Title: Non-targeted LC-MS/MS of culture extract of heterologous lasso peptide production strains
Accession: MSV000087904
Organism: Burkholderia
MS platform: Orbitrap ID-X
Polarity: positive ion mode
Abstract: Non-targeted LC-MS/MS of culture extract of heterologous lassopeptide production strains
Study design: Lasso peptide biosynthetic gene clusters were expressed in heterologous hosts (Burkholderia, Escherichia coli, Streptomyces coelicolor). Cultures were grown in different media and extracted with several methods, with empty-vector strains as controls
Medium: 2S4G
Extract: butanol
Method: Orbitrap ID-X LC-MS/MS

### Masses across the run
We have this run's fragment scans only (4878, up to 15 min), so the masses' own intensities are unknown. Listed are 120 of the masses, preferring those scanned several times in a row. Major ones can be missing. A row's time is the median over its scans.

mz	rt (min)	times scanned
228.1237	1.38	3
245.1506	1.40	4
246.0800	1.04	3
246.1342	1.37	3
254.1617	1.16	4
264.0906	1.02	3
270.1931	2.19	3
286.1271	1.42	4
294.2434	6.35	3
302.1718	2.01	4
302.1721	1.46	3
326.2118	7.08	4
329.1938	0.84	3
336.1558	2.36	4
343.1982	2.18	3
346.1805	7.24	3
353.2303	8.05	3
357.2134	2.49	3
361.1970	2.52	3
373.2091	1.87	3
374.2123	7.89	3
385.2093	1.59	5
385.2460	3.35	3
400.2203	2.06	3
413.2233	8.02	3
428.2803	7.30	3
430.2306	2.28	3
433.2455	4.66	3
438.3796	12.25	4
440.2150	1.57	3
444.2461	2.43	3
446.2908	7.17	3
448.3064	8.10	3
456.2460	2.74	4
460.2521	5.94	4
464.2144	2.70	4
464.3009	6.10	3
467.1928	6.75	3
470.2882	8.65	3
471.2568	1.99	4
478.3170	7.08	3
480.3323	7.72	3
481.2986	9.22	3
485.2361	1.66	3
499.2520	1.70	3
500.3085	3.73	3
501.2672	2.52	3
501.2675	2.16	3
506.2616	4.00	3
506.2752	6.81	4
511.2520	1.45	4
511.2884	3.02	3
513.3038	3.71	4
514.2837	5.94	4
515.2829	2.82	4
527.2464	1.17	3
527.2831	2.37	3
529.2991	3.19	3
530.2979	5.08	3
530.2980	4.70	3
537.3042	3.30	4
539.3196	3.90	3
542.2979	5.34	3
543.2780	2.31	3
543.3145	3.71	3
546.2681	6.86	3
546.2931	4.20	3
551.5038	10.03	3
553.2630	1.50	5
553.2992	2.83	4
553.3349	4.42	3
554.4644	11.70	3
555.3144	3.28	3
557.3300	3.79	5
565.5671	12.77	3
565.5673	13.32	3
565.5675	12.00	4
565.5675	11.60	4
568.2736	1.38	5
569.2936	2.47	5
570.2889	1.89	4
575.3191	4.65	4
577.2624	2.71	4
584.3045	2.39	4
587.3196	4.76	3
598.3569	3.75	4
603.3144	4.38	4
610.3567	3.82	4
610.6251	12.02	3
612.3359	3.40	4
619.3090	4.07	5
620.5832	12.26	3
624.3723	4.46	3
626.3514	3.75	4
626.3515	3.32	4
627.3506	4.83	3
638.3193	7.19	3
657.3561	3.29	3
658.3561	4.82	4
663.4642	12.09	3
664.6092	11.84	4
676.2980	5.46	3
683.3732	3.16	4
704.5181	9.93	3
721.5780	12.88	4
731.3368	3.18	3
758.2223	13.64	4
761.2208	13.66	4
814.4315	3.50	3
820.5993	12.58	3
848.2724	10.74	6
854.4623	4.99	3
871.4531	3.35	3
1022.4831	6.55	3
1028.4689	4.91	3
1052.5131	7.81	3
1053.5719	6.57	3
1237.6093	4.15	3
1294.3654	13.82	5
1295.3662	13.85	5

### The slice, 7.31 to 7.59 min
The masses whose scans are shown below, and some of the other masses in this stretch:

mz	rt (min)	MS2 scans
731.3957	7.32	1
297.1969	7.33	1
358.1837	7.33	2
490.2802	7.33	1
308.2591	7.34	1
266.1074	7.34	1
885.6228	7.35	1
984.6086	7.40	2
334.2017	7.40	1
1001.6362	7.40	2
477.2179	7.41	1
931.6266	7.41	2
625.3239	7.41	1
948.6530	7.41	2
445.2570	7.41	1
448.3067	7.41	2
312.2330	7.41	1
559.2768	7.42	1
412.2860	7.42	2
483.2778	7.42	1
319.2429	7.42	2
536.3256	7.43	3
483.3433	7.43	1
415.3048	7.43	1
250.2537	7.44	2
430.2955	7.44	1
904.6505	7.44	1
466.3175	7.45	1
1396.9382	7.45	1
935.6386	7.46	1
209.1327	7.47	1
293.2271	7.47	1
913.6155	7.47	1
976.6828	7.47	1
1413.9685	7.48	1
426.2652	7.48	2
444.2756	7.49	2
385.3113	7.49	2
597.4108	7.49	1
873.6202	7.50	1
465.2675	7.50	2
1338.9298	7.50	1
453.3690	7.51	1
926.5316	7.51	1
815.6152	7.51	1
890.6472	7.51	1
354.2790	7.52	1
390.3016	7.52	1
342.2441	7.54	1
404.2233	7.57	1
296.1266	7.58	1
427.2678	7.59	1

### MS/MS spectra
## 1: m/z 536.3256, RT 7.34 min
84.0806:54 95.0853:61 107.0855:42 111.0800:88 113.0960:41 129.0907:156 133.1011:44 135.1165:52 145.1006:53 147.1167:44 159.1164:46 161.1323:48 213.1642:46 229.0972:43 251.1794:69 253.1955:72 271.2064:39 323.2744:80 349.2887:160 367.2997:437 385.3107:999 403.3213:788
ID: Best ion formula, uncertain: C26H50NO8S+.

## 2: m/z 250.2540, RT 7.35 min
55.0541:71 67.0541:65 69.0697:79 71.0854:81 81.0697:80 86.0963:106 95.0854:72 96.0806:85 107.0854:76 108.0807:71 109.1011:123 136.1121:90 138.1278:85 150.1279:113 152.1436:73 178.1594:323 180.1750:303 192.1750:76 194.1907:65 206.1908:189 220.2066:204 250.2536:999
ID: C17H32N+; most likely C17H31N as [M+H]+. No structure assigned.
Assigned peaks:
- 250.2536: C17H32N+ precursor
- 220.2066: C15H26N+ (C2H6 lost)
- 206.1908: C14H24N+ (C3H8 lost)
- 194.1907: C13H24N+ (C4H8 lost)
- 192.1750: C13H22N+ (C4H10 lost)
- 180.1750: C12H22N+ (C5H10 lost)
- 178.1594: C12H20N+ (C5H12 lost)
- 152.1436: C10H18N+ (C7H14 lost)
- 150.1279: C10H16N+
- 138.1278: C9H16N+
- 136.1121: C9H14N+
- 109.1011: C8H13+
- 108.0807: C7H10N+
- 107.0854: C8H11+
- 96.0806: C6H10N+
- 95.0854: C7H11+
- 86.0963: C5H12N+
- 81.0697: C6H9+
- 71.0854: C5H11+
- 69.0697: C5H9+
- 67.0541: C5H7+
- 55.0541: C4H7+

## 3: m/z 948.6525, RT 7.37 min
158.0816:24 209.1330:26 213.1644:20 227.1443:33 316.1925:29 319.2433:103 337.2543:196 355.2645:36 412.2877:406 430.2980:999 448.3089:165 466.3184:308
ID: [2M+NH4]+ of C26H43NO6; best candidate, uncertain: glycocholic acid, CC(CCC(=O)NCC(=O)O)C1CCC2C3C(O)CC4CC(O)CCC4(C)C3CC(O)C12C. This ion alone may not settle the call.
Assigned peaks:
- 466.3184: C26H44NO6+
- 448.3089: C29H40N2O2+•
- 430.2980: C29H38N2O+•
- 412.2877: C29H36N2+•
- 319.2433: C24H31+

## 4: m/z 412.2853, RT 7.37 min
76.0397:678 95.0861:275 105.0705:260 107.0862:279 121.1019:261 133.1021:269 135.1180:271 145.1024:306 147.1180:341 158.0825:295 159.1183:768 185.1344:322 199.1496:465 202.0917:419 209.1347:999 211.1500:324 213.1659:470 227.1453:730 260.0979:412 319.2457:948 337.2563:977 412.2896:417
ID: The ion is C26H38NO3+. This ion alone may not settle the call.

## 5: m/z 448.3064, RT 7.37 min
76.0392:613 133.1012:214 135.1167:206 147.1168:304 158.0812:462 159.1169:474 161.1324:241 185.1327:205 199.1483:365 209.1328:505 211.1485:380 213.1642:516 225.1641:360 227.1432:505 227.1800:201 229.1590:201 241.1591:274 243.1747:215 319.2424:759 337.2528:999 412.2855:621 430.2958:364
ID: Comes out with scan 3, and the two masses fit one molecule, C26H43NO6, as [2M+NH4]+ there and [M+H-H2O]+ here. That would make the ion C26H42NO5+.
Assigned peaks:
- 430.2958: C26H40NO4+ (H2O lost)
- 412.2855: C26H38NO3+ (2 H2O lost)
- 337.2528: C24H33O+
- 319.2424: C24H31+
- 243.1747: C17H23O+
- 241.1591: C17H21O+
- 229.1590: C16H21O+
- 227.1800: C17H23+
- 227.1432: C16H19O+
- 225.1641: C17H21+
- 213.1642: C16H21+
- 211.1485: C16H19+
- 209.1328: C16H17+
- 199.1483: C15H19+
- 185.1327: C14H17+
- 161.1324: C12H17+
- 159.1169: C12H15+
- 158.0812: C7H12NO3+
- 147.1168: C11H15+
- 135.1167: C10H15+
- 133.1012: C10H13+
- 76.0392: C2H6NO2+

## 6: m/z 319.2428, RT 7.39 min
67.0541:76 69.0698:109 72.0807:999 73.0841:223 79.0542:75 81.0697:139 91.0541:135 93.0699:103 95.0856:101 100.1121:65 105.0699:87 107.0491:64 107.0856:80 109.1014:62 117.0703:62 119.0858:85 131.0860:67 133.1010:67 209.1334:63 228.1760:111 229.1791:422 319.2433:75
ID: Best ion formula, uncertain: C24H31+. May be an in-source fragment. Much of the strong signal is not assigned to this ion.

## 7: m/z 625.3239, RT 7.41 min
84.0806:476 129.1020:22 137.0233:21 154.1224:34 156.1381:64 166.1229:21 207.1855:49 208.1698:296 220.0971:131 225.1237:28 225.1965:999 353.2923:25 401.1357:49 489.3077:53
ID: Best ion formula, uncertain: C33H45N4O8+.
Assigned peaks:
- 489.3077: C26H41N4O5+
- 401.1357: C20H21N2O7+
- 225.1965: C13H25N2O+
- 220.0971: C12H14NO3+
- 208.1698: C13H22NO+
- 207.1855: C13H23N2+
- 156.1381: C9H18NO+
- 84.0806: C5H10N+

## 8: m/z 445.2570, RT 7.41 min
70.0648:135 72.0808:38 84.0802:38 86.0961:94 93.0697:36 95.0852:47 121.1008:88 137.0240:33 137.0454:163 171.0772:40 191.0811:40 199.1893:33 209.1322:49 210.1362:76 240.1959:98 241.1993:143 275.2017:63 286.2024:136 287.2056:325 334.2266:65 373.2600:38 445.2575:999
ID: Small ions: 121.1008 C9H13+, 95.0852 C7H11+, 93.0697 C7H9+, 86.0961 C5H12N+, 84.0802 C5H10N+, 72.0808 C4H10N+, 70.0648 C4H8N+. Often a marker: 86.0961 (leucine or isoleucine immonium), 70.0648 (proline immonium); isomers are possible.

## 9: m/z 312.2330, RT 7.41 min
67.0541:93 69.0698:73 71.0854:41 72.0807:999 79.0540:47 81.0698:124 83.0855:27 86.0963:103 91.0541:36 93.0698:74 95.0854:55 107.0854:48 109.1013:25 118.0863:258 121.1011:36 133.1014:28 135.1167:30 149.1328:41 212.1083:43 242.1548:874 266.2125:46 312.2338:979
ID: Best ion formula, uncertain: C21H30NO+.
Assigned peaks:
- 312.2338: C21H30NO+ precursor
- 242.1548: C16H20NO+ (C5H10 lost)
- 149.1328: C11H17+
- 107.0854: C8H11+
- 95.0854: C7H11+
- 93.0698: C7H9+
- 86.0963: C5H12N+
- 81.0698: C6H9+
- 79.0540: C6H7+
- 72.0807: C4H10N+
- 71.0854: C5H11+
- 69.0698: C5H9+
- 67.0541: C5H7+

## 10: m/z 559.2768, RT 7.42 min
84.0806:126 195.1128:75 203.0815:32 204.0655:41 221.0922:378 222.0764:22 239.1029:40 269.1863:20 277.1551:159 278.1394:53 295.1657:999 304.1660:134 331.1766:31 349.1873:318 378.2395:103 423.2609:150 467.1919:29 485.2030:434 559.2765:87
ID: C28H39N4O8+; most likely C28H38N4O8 as [M+H]+. No structure assigned.
Assigned peaks:
- 559.2765: C28H39N4O8+ precursor
- 485.2030: C24H29N4O7+ (C4H10O lost)
- 423.2609: C21H35N4O5+
- 378.2395: C20H32N3O4+
- 304.1660: C16H22N3O3+
- 295.1657: C15H23N2O4+
- 278.1394: C15H20NO4+
- 277.1551: C15H21N2O3+
- 239.1029: C11H15N2O4+
- 221.0922: C11H13N2O3+
- 204.0655: C11H10NO3+
- 195.1128: C10H15N2O2+
- 84.0806: C5H10N+

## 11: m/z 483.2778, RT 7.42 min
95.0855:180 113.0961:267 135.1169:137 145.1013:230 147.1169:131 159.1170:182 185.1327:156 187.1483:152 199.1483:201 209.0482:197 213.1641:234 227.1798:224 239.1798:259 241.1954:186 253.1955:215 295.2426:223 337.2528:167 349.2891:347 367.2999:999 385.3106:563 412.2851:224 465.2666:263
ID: C26H43O6S+; most likely C26H46O8S as [M+H-2H2O]+. No structure assigned. Likely class: Steroids and steroid derivatives.
Assigned peaks:
- 465.2666: C26H41O5S+ (H2O lost)
- 385.3106: C26H41O2+ (H2O4S lost)
- 337.2528: C24H33O+
- 295.2426: C22H31+
- 253.1955: C19H25+
- 241.1954: C18H25+
- 239.1798: C18H23+
- 227.1798: C17H23+
- 213.1641: C16H21+
- 209.0482: C7H13O5S+
- 199.1483: C15H19+
- 187.1483: C14H19+
- 185.1327: C14H17+
- 159.1170: C12H15+
- 147.1169: C11H15+
- 145.1013: C11H13+
- 135.1169: C10H15+
- 113.0961: C7H13O+
- 95.0855: C7H11+
Structure candidates for C26H46O8S [M+H-2H2O]+, most likely first:
- CC(CCC(CCO)OS(=O)(=O)O)C1CCC2C3C(O)CC4CC(O)CCC4(C)C3CC(O)C12C (0.14)
- CC(CCC(O)CCOS(=O)(=O)O)C1CCC2C3C(O)CC4CC(O)CCC4(C)C3CC(O)C12C (in silico) (0.11)
- none of these (0.75)

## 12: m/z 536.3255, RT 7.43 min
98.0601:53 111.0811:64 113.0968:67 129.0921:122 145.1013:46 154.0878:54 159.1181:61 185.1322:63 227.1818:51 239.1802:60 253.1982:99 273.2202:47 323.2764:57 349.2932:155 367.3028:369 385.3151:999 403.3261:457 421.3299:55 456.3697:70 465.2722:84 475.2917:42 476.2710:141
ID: [M+NH4]+ of C26H46O8S; a weak lead is CC(CCC(CCO)OS(=O)(=O)O)C1CCC2C3C(O)CC4CC(O)CCC4(C)C3CC(O)C12C or something close to it. Likely class: Steroids and steroid derivatives.
Assigned peaks:
- 456.3697: C26H50NO5+ (SO3 lost)
- 385.3151: C23H45O2S+
- 367.3028: C23H43OS+
- 349.2932: C23H41S+
- 323.2764: C21H39S+
- 253.1982: C16H29S+
- 239.1802: C18H23+
- 185.1322: C14H17+
- 145.1013: C11H13+
- 113.0968: C7H13O+
- 111.0811: C7H11O+

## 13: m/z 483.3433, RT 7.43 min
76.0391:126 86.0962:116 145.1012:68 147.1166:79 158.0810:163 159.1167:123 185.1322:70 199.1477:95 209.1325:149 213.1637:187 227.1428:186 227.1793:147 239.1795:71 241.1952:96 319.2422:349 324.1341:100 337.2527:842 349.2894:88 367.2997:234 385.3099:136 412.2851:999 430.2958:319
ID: Elutes with scan 3, and together they fit one molecule, C26H43NO6, as [2M+NH4]+ there and [M+NH4]+ here. Level 3: C26H43NO6 | [M+NH4]+ | glycocholic acid or isomer | CC(CCC(O)=NCC(=O)O)C1CCC2C3C(O)CC4CC(O)CCC4(C)C3CC(O)C12C. Belongs to Lipids and lipid-like molecules / Steroids and steroid derivatives.
Assigned peaks:
- 430.2958: C26H40NO4+ (2 H2O + NH3 lost)
- 412.2851: C26H38NO3+
- 337.2527: C24H33O+
- 319.2422: C24H31+
- 241.1952: C18H25+
- 239.1795: C18H23+
- 227.1793: C17H23+
- 227.1428: C16H19O+
- 213.1637: C16H21+
- 209.1325: C16H17+
- 199.1477: C15H19+
- 185.1322: C14H17+
- 159.1167: C12H15+
- 158.0810: C7H12NO3+
- 147.1166: C11H15+
- 145.1012: C11H13+
- 76.0391: C2H6NO2+

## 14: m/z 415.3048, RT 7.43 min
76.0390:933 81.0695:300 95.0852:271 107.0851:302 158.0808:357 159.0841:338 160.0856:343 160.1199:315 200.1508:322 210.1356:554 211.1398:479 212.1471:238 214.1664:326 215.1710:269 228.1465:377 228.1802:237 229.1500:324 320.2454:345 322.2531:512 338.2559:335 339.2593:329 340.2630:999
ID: Small ions: 107.0851 C8H11+, 95.0852 C7H11+, 81.0695 C6H9+, 76.0390 C2H6NO2+.

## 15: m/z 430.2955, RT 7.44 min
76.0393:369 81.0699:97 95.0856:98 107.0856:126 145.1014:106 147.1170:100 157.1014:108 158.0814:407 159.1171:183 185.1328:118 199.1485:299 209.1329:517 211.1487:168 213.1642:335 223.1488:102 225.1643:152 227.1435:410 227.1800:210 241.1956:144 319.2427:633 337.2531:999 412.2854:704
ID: The ion is C26H40NO4+. Likely class: Steroids and steroid derivatives.
Assigned peaks:
- 412.2854: C26H38NO3+ (H2O lost)
- 337.2531: C24H33O+ (C2H7NO3 lost)
- 319.2427: C24H31+
- 241.1956: C18H25+
- 227.1800: C17H23+
- 227.1435: C16H19O+
- 225.1643: C17H21+
- 223.1488: C17H19+
- 213.1642: C16H21+
- 211.1487: C16H19+
- 209.1329: C16H17+
- 199.1485: C15H19+
- 185.1328: C14H17+
- 159.1171: C12H15+
- 158.0814: C7H12NO3+
- 157.1014: C12H13+
- 147.1170: C11H15+
- 145.1014: C11H13+
- 107.0856: C8H11+
- 95.0856: C7H11+
- 81.0699: C6H9+
- 76.0393: C2H6NO2+

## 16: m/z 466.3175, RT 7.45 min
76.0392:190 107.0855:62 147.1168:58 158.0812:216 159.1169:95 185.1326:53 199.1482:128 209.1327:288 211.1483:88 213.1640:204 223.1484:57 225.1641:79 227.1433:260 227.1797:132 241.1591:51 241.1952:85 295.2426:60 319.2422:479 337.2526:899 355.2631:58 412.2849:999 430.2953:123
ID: Comes out with scan 3, and together they fit one molecule, C26H43NO6, as [2M+NH4]+ there and [M+H]+ here. Neutral formula C26H43NO6 ([M+H]+); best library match glycocholic acid, SMILES CC(CCC(O)=NCC(=O)O)C1CCC2C3C(O)CC4CC(O)CCC4(C)C3CC(O)C12C. Compound class: Lipids and lipid-like molecules > Steroids and steroid derivatives.
Assigned peaks:
- 430.2953: C26H40NO4+ (2 H2O lost)
- 412.2849: C26H38NO3+ (3 H2O lost)
- 355.2631: C24H35O2+
- 337.2526: C24H33O+
- 319.2422: C24H31+
- 241.1952: C18H25+
- 227.1797: C17H23+
- 227.1433: C16H19O+
- 225.1641: C17H21+
- 223.1484: C17H19+
- 213.1640: C16H21+
- 211.1483: C16H19+
- 209.1327: C16H17+
- 199.1482: C15H19+
- 185.1326: C14H17+
- 159.1169: C12H15+
- 158.0812: C7H12NO3+ (piece *C(C)CCC(O)=NCC(=O)O)
- 147.1168: C11H15+
- 107.0855: C8H11+
- 76.0392: C2H6NO2+

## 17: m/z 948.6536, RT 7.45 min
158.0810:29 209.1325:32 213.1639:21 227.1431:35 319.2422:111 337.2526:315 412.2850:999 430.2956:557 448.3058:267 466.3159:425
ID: Comes out with scan 16, and together they fit one molecule, C26H43NO6, as [M+H]+ there and [2M+NH4]+ here. [2M+NH4]+ of C26H43NO6; best candidate, uncertain: glycocholic acid, CC(CCC(=O)NCC(=O)O)C1CCC2C3C(O)CC4CC(O)CCC4(C)C3CC(O)C12C. Likely class: Steroids and steroid derivatives. This ion alone may not settle the call.
Assigned peaks:
- 466.3159: C26H44NO6+
- 448.3058: C26H42NO5+
- 430.2956: C26H40NO4+
- 412.2850: C26H38NO3+
- 337.2526: C24H33O+
- 319.2422: C24H31+

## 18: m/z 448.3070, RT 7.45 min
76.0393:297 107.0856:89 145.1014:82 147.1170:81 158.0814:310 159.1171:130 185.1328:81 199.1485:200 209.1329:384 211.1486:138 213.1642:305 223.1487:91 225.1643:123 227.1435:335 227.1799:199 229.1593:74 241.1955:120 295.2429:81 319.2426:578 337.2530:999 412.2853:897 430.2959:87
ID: Appears at about the same time as scan 16, and together they fit one molecule, C26H43NO6, as [M+H]+ there and [M+H-H2O]+ here. So this ion is probably C26H42NO5+.
Assigned peaks:
- 430.2959: C26H40NO4+ (H2O lost)
- 412.2853: C26H38NO3+ (2 H2O lost)
- 337.2530: C24H33O+
- 319.2426: C24H31+
- 295.2429: C22H31+
- 241.1955: C18H25+
- 229.1593: C16H21O+
- 227.1799: C17H23+
- 227.1435: C16H19O+
- 225.1643: C17H21+
- 223.1487: C17H19+
- 213.1642: C16H21+
- 211.1486: C16H19+
- 209.1329: C16H17+
- 199.1485: C15H19+
- 185.1328: C14H17+
- 159.1171: C12H15+
- 158.0814: C7H12NO3+
- 147.1170: C11H15+
- 145.1014: C11H13+
- 107.0856: C8H11+
- 76.0393: C2H6NO2+

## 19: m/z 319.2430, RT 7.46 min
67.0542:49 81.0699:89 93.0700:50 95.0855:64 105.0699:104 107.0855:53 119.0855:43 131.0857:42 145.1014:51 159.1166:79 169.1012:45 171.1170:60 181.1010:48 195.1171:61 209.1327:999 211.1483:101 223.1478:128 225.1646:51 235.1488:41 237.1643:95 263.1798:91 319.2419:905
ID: Best ion formula, uncertain: C24H31+. This ion alone may not settle the call.
Assigned peaks:
- 319.2419: C24H31+ precursor
- 263.1798: C20H23+ (C4H8 lost)
- 237.1643: C18H21+ (C6H10 lost)
- 235.1488: C18H19+ (C6H12 lost)
- 225.1646: C17H21+ (C7H10 lost)
- 223.1478: C17H19+ (C7H12 lost)
- 211.1483: C16H19+
- 209.1327: C16H17+
- 195.1171: C15H15+
- 181.1010: C14H13+
- 171.1170: C13H15+
- 169.1012: C13H13+
- 159.1166: C12H15+
- 145.1014: C11H13+
- 131.0857: C10H11+
- 119.0855: C9H11+
- 107.0855: C8H11+
- 105.0699: C8H9+
- 95.0855: C7H11+
- 93.0700: C7H9+
- 81.0699: C6H9+
- 67.0542: C5H7+

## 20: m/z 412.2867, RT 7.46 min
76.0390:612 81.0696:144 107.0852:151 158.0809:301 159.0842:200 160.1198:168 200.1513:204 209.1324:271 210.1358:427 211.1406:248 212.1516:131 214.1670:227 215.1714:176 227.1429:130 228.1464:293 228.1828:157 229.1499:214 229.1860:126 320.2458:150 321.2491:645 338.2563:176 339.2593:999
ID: Best ion formula, uncertain: C26H38NO3+. May be an in-source fragment. Much of the strong signal is not assigned to this ion.

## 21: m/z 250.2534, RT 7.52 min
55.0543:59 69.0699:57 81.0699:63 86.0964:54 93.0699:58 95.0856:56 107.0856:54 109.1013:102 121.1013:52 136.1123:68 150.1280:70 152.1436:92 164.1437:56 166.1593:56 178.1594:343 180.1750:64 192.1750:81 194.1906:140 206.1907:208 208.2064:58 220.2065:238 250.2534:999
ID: The ion is C17H32N+.
Assigned peaks:
- 250.2534: C17H32N+ precursor
- 220.2065: C15H26N+ (C2H6 lost)
- 208.2064: C14H26N+ (C3H6 lost)
- 206.1907: C14H24N+ (C3H8 lost)
- 194.1906: C13H24N+ (C4H8 lost)
- 192.1750: C13H22N+ (C4H10 lost)
- 180.1750: C12H22N+ (C5H10 lost)
- 178.1594: C12H20N+ (C5H12 lost)
- 166.1593: C11H20N+ (C6H12 lost)
- 164.1437: C11H18N+ (C6H14 lost)
- 152.1436: C10H18N+ (C7H14 lost)
- 150.1280: C10H16N+
- 136.1123: C9H14N+
- 121.1013: C9H13+
- 109.1013: C8H13+
- 107.0856: C8H11+
- 95.0856: C7H11+
- 93.0699: C7H9+
- 86.0964: C5H12N+
- 81.0699: C6H9+
- 69.0699: C5H9+
- 55.0543: C4H7+

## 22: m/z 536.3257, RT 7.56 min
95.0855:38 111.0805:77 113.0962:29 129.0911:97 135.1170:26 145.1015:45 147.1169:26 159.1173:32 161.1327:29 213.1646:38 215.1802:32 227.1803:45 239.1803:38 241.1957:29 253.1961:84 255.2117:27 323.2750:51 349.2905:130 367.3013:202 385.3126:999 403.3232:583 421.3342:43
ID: [M+NH4]+ of C26H46O8S; probably CC(CCC(CCO)OS(=O)(=O)O)C1CCC2C3C(O)CC4CC(O)CCC4(C)C3CC(O)C12C or a near isomer. Likely class: Steroids and steroid derivatives.
Assigned peaks:
- 421.3342: C23H49O4S+
- 403.3232: C23H47O3S+
- 385.3126: C23H45O2S+
- 253.1961: C19H25+
- 227.1803: C17H23+
- 145.1015: C11H13+
- 129.0911: C7H13O2+
- 111.0805: C7H11O+
Structure candidates for C26H46O8S [M+NH4]+, most likely first:
- CC(CCC(CCO)OS(=O)(=O)O)C1CCC2C3C(O)CC4CC(O)CCC4(C)C3CC(O)C12C (0.14)
- none of these (0.86)

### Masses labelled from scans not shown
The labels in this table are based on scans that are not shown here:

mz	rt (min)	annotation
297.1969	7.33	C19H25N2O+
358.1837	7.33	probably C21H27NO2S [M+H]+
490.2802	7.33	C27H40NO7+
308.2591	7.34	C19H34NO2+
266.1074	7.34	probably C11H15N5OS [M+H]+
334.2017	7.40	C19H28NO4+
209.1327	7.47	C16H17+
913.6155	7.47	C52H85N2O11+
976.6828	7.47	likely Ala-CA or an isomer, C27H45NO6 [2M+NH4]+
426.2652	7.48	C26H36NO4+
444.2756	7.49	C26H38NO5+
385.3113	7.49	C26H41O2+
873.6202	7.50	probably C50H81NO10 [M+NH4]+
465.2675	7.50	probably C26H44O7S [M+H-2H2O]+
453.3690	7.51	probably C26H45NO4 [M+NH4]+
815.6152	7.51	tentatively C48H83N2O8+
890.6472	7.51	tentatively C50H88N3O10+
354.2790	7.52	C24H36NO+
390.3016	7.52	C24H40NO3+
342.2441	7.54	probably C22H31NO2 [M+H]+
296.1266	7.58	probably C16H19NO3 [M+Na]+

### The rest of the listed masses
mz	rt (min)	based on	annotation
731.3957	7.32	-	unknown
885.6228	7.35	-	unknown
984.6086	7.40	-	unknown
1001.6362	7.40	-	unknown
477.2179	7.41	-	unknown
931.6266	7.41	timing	probably [2M+H]+ of the molecule that gives 466.3175 (putatively glycocholic acid)
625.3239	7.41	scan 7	tentatively C33H45N4O8+
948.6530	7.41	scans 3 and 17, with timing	probably [2M+NH4]+ of the molecule that gives 466.3175 (putatively glycocholic acid)
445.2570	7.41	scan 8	unknown
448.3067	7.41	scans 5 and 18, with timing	probably [M+H-H2O]+ of the molecule that gives 466.3175 (putatively glycocholic acid)
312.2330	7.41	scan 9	tentatively C21H30NO+
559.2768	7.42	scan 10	probably C28H38N4O8 [M+H]+
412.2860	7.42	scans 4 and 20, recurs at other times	probably C26H38NO3+ (perhaps background, or a peak's tail)
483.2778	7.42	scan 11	probably C26H46O8S [M+H-2H2O]+
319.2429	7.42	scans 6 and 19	tentatively C24H31+ (the spectrum may be mixed)
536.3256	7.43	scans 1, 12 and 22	likely CC(CCC(CCO)OS(=O)(=O)O)C1CCC2C3C(O)CC4CC(O)CCC4(C)C3CC(O)C12C or an isomer, C26H46O8S [M+NH4]+
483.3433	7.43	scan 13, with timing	probably [M+NH4]+ of the molecule that gives 466.3175 (putatively glycocholic acid)
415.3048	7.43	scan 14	unknown
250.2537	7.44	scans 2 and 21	probably C17H31N [M+H]+
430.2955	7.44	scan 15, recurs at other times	C26H40NO4+ (perhaps background, or a peak's tail)
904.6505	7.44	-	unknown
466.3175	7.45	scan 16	putatively glycocholic acid, C26H43NO6 [M+H]+
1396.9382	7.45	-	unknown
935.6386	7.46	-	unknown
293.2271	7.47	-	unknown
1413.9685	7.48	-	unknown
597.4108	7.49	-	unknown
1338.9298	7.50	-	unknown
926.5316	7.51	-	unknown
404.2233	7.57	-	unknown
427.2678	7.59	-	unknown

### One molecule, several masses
- At 7.45 min, 5 masses probably come from one molecule, putatively glycocholic acid (C26H43NO6): 466.3175 [M+H]+, 483.3433 [M+NH4]+, 448.3067 [M+H-H2O]+, 931.6266 [2M+H]+ and 948.6530 [2M+NH4]+.